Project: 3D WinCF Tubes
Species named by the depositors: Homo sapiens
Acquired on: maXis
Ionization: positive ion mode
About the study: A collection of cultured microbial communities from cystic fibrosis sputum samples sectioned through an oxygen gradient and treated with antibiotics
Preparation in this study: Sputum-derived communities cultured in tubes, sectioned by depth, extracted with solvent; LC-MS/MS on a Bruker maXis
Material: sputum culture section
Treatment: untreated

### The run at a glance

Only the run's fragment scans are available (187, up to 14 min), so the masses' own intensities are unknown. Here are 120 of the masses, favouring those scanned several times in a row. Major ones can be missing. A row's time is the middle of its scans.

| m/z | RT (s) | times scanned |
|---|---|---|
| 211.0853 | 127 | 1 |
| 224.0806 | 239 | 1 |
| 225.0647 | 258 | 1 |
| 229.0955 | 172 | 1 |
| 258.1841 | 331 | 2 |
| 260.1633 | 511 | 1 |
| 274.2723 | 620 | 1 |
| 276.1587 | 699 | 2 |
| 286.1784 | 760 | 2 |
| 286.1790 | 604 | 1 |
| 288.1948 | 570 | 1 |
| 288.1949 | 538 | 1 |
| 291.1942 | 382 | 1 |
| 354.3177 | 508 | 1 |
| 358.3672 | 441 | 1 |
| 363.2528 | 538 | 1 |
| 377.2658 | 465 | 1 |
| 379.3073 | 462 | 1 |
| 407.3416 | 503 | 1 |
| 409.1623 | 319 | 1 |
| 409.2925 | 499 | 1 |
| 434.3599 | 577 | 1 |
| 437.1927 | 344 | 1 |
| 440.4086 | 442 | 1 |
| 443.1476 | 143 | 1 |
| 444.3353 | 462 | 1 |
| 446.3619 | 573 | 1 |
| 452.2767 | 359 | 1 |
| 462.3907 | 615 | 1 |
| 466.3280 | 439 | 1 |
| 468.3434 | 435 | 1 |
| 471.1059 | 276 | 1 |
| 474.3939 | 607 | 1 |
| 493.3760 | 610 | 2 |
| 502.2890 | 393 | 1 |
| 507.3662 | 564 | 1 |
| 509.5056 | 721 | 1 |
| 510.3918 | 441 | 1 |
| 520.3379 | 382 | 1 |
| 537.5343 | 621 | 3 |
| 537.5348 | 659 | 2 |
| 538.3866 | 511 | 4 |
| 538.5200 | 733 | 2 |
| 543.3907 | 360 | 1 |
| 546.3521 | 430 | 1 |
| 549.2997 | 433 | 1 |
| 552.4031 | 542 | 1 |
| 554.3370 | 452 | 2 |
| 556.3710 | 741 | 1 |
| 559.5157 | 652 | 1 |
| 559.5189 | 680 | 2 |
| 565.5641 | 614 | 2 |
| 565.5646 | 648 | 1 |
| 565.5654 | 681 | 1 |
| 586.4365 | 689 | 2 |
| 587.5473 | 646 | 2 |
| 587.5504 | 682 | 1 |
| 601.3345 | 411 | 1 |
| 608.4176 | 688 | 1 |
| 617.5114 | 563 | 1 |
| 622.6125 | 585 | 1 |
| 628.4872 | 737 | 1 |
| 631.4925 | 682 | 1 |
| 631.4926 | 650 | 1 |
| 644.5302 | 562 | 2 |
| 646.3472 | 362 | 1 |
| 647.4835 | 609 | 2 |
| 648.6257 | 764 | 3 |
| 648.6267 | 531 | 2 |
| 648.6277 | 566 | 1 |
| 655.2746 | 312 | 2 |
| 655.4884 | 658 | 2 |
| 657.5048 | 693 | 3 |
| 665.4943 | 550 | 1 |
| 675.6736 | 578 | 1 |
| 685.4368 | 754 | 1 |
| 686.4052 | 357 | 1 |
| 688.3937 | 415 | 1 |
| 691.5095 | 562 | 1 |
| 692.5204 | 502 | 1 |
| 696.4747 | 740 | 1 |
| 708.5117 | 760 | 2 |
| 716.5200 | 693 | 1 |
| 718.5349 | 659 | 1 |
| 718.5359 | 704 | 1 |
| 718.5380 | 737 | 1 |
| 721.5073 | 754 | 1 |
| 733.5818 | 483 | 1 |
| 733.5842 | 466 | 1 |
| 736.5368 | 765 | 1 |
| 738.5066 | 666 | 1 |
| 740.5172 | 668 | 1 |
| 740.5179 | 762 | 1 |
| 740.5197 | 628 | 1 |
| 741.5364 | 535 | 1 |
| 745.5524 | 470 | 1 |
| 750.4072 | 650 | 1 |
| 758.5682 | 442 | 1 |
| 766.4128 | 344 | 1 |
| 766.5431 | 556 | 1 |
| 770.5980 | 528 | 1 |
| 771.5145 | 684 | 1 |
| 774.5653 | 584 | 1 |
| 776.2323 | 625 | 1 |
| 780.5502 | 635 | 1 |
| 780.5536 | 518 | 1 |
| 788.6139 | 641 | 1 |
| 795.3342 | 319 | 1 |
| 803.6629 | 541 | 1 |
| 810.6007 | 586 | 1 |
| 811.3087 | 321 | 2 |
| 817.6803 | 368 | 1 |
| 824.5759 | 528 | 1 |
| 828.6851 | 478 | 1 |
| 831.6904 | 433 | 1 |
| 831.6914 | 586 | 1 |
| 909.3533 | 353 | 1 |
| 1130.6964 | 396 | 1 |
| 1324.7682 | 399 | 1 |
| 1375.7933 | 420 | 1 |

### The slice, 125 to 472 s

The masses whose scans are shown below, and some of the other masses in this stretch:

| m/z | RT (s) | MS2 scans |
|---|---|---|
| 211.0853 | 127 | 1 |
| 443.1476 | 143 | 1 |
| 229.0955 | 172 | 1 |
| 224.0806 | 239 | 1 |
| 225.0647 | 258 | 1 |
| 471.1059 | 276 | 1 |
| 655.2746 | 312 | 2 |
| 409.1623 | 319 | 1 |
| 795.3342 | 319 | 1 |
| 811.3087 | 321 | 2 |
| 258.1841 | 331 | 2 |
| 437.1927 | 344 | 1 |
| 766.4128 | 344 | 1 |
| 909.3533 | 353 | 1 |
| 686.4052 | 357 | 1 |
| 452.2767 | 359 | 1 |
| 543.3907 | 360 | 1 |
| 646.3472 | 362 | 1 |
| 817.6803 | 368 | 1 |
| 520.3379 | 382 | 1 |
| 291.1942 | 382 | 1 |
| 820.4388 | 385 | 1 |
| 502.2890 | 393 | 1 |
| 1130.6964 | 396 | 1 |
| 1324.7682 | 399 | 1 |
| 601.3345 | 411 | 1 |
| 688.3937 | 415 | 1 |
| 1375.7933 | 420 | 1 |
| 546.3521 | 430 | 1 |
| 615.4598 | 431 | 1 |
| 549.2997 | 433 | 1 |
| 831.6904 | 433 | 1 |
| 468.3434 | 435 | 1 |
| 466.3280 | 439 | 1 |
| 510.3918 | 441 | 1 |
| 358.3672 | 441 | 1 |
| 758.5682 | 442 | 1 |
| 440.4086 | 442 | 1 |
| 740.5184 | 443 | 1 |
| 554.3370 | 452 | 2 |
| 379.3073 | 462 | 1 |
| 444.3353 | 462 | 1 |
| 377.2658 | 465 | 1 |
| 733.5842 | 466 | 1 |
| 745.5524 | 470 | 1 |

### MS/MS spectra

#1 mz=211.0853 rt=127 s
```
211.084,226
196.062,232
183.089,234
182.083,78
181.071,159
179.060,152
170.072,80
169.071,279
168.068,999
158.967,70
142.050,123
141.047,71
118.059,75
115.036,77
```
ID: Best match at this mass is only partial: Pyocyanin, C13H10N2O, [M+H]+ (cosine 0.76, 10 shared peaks). Formula candidates: C13H11N2O+, score 0.74. Top candidate: [M+H]+ of C13H10N2O. Precursor loses CO to 183.089, CH4O to 179.060.

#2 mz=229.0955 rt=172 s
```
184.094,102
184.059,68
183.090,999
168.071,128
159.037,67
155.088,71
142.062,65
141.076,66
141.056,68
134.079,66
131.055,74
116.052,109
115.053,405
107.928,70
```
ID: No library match. Formula candidates: C13H13N2O2+, score 0.54. If C13H13N2O2+: peaks explained: 183.090 C12H11N2+, 115.053 C9H7+. Precursor loses CH2O2 to 183.090.

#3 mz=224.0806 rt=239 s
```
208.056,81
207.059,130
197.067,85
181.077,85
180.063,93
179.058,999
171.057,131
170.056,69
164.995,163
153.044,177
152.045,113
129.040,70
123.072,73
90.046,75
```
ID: Likely phenazine-1-carboxamide, NC(=O)c1cccc2nc3ccccc3nc12 (C13H9N3O, [M+H]+). Some main peaks are unassigned, so the spectrum may be mixed.

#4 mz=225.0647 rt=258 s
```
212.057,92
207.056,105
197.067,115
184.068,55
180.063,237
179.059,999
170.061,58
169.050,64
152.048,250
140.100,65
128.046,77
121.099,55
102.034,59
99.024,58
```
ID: [M+H]+ of C13H8N2O2; best candidate, uncertain: phenazine-1-carboxylic acid, O=C(O)c1cccc2nc3ccccc3nc12.
Ranked candidates for C13H8N2O2 [M+H]+: phenazine-1-carboxylic acid, O=C(O)c1cccc2nc3ccccc3nc12, p=0.61; none of these, p=0.39
Peak assignments: 102.034 C7H4N+; 152.048 C11H6N+ (loss of C2H3NO2); 179.059 C12H7N2+ (loss of CH2O2); 207.056 C13H7N2O+ (loss of H2O)

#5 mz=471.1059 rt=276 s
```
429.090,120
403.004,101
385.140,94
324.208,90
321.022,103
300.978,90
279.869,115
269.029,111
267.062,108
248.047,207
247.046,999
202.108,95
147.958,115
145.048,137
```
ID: Tentatively phenazine-1-carboxylic acid, O=C(O)c1cccc2nc3ccccc3nc12 or a related isomer (C13H8N2O2, [2M+Na]+). Another ion of the same compound would help confirm this.

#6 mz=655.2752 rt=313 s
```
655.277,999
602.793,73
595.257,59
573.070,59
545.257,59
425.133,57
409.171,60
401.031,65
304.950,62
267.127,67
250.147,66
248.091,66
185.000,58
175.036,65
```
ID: Tentative composition C36H39N4O8+.

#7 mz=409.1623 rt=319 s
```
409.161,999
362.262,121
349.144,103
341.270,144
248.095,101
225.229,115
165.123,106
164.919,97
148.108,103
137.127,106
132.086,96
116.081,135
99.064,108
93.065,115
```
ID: Tentative composition C22H26NaO6+. This scan alone may not settle the call.

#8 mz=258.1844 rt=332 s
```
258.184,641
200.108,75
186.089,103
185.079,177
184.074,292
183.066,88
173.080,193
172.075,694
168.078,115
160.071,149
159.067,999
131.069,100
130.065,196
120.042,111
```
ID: Ion C17H24NO+, likely [M+H]+ of C17H23NO; structure open. This scan alone may not settle the call.
Peak assignments: 130.065 C9H8N+; 172.075 C11H10NO+ (loss of C6H14); 258.184 C17H24NO+ (precursor)

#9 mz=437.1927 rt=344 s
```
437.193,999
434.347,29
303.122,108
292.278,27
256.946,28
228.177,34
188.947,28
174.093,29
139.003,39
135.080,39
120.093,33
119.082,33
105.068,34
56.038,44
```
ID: Tentative composition C24H30NaO6+.

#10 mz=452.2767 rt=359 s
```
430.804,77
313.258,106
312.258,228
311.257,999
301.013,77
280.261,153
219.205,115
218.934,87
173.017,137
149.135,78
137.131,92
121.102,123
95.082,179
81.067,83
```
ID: Lipid: LPE 16:1 (C21H42NO7P, [M+H]+).
Peak assignments: 121.102 C9H13+; 137.131 C10H17+; 280.261 C18H34NO+; 311.257 C19H35O3+

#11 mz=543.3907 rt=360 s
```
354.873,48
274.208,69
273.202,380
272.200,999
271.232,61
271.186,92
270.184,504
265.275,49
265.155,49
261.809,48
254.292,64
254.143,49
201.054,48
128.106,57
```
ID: Tentative composition C36H51N2O2+. This scan alone may not settle the call.
Peak assignments: 128.106 C7H14NO+; 270.184 C18H24NO+; 272.200 C18H26NO+

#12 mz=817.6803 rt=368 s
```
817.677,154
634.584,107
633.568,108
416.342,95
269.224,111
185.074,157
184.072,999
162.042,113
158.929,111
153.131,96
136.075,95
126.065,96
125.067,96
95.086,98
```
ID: Likely the lipid PC O-38:2 (C46H90NO7P, [M+NH4]+).
Peak assignments: 95.086 C7H11+; 136.075 C8H10NO+; 184.072 C5H15NO4P+; 634.584 C37H81NO4P+; 817.677 C46H94N2O7P+ (precursor)

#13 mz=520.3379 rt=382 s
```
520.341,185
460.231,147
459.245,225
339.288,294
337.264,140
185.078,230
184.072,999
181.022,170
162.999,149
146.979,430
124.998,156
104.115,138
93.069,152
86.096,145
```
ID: Tentative composition C26H51NO7P+.

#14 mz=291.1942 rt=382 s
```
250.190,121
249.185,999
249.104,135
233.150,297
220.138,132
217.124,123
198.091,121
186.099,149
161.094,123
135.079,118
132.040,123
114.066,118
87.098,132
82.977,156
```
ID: Tentative composition C18H27O3+. Some main peaks are unassigned, so the spectrum may be mixed.

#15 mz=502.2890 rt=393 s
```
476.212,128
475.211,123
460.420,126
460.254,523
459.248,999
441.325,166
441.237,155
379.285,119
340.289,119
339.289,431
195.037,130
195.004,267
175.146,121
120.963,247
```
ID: Likely the lipid LPE 18:1 (C23H46NO7P, [M+Na]+).
Peak assignments: 441.237 C21H39NaO6P+ (loss of C2H7NO); 459.248 C21H41NaO7P+ (loss of C2H5N)

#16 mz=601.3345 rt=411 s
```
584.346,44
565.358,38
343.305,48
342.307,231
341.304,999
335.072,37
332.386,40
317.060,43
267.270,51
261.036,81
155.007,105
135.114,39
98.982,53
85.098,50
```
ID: A weak lead: LPI 18:0, C27H53O12P, [M+H]+. This scan alone may not settle the call.
Peak assignments: 261.036 C6H14O9P+; 341.304 C21H41O3+

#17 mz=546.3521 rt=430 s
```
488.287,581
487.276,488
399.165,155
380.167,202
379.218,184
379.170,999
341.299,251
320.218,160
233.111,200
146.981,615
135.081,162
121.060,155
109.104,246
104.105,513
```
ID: A weak lead: LPC 18:0 or its isomer PC O-18:0, C26H54NO7P, [M+Na]+.
Peak assignments: 146.981 C2H5NaO4P+; 379.218 C16H37NaO6P+; 487.276 C23H45NaO7P+ (loss of C3H9N)

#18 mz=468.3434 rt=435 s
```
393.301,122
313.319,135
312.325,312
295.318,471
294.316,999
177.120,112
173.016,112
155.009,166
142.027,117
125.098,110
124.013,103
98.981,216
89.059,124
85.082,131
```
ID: A weak lead: LPE O-18:0, C23H50NO6P, [M+H]+.
Peak assignments: 155.009 C3H8O5P+; 294.316 C20H40N+; 312.325 C20H42NO+

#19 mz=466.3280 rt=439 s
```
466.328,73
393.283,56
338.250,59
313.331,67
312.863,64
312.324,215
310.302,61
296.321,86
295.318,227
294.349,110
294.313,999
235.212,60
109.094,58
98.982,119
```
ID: The ion is C23H49NO6P+. Likely class: Glycerophospholipids.
Peak assignments: 98.982 H4O4P+; 294.313 C20H40N+; 312.324 C20H42NO+; 466.328 C23H49NO6P+ (precursor)

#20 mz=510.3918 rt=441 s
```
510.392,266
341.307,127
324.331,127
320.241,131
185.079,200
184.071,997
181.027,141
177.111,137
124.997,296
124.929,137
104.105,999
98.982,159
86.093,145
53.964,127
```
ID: Ion C26H57NO6P+, likely [M+H]+ of C26H56NO6P; structure open.

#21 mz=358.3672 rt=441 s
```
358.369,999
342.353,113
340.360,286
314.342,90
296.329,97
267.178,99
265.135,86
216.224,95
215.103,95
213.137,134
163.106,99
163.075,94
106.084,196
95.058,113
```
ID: Tentative composition C22H48NO2+.

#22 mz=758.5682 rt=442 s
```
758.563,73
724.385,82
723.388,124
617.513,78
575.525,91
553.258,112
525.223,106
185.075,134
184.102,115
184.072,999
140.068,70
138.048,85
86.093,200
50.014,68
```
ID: phosphatidylcholine; PC 34:2; C42H80NO8P; [M+H]+. Only the total of carbons and double bonds is known.
Peak assignments: 184.072 C5H15NO4P+; 617.513 C39H69O5+; 758.563 C42H81NO8P+ (precursor)

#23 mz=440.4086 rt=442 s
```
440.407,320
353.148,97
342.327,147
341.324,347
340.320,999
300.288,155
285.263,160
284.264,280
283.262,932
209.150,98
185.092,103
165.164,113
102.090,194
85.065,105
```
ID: Tentative composition C27H54NO3+. This spectrum alone may not be enough to confirm it.
Peak assignments: 85.065 C5H9O+; 102.090 C5H12NO+; 165.164 C12H21+; 283.262 C18H35O2+; 300.288 C18H38NO2+; 340.320 C21H42NO2+; 440.407 C27H54NO3+ (precursor)

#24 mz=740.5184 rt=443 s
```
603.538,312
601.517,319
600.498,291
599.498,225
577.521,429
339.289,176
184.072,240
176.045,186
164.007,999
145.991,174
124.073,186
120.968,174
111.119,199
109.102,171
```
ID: Tentative composition C41H75NO8P+. This spectrum alone may not be enough to confirm it.
Peak assignments: 109.102 C8H13+; 120.968 C2H2O4P+; 184.072 C5H15NO4P+; 339.289 C21H39O3+; 599.498 C39H67O4+; 600.498 C38H66NO4+; 601.517 C39H69O4+; 603.538 C39H71O4+

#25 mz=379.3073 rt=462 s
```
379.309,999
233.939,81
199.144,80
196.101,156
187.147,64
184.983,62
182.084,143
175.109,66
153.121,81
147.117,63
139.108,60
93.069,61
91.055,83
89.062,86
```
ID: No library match. No confident formula. Small ions: 147.117 C11H15+, 91.055 C7H7+. Possible markers: 91.055 (benzyl or tropylium).

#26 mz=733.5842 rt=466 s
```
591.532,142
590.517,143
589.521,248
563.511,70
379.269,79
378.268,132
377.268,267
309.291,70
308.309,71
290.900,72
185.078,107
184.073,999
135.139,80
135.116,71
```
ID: A weak lead: PC O-32:2, C40H78NO7P, [M+NH4]+.
Peak assignments: 135.116 C10H15+; 184.073 C5H15NO4P+; 309.291 C19H37N2O+

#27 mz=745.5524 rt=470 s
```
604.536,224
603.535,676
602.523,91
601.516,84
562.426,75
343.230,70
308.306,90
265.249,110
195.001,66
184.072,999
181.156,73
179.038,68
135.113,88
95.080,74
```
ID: Tentative composition C40H78N2O8P+.
Peak assignments: 135.113 C5H15N2O2+; 184.072 C5H15NO4P+; 602.523 C35H73NO4P+

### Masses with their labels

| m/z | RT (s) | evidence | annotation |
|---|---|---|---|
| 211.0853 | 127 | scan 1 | unknown |
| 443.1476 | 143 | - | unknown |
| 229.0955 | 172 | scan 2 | unknown |
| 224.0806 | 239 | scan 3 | likely phenazine-1-carboxamide, C13H9N3O [M+H]+ (the spectrum may be mixed) |
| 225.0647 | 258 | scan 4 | tentatively phenazine-1-carboxylic acid, C13H8N2O2 [M+H]+ |
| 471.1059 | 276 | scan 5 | tentatively phenazine-1-carboxylic acid or an isomer, C13H8N2O2 [2M+Na]+ |
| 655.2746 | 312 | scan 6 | tentatively C36H39N4O8+ |
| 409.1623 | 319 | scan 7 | tentatively C22H26NaO6+ |
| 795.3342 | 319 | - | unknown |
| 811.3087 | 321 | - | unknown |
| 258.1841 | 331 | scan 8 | probably C17H23NO [M+H]+ |
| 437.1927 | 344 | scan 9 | tentatively C24H30NaO6+ |
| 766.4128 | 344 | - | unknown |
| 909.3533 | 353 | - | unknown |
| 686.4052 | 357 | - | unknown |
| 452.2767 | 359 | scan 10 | LPE 16:1, C21H42NO7P [M+H]+ |
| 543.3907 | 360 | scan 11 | tentatively C36H51N2O2+ |
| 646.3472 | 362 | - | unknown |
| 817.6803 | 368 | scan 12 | likely PC O-38:2, C46H90NO7P [M+NH4]+ |
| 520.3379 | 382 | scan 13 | tentatively C26H51NO7P+ |
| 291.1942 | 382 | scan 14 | tentatively C18H27O3+ (the spectrum may be mixed) |
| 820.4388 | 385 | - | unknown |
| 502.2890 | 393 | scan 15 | likely LPE 18:1, C23H46NO7P [M+Na]+ |
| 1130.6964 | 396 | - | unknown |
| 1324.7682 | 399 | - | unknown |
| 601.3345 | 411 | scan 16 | tentatively LPI 18:0, C27H53O12P [M+H]+ |
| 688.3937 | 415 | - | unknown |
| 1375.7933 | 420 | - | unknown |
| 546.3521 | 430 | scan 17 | tentatively LPC 18:0 or its isomer PC O-18:0, C26H54NO7P [M+Na]+ |
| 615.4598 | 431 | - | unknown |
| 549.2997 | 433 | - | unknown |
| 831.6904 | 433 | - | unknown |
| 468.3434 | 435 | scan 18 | tentatively LPE O-18:0, C23H50NO6P [M+H]+ |
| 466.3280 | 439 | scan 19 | C23H49NO6P+ |
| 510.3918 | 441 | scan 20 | probably C26H56NO6P [M+H]+ |
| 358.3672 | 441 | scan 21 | tentatively C22H48NO2+ |
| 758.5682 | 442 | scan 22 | PC 34:2, C42H80NO8P [M+H]+ |
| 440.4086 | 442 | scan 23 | tentatively C27H54NO3+ |
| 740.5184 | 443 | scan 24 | tentatively C41H75NO8P+ |
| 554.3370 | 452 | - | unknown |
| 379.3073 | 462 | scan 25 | unknown |
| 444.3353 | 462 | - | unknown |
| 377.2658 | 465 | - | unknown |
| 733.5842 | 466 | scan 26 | tentatively PC O-32:2, C40H78NO7P [M+NH4]+ |
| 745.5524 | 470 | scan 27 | tentatively C40H78N2O8P+ |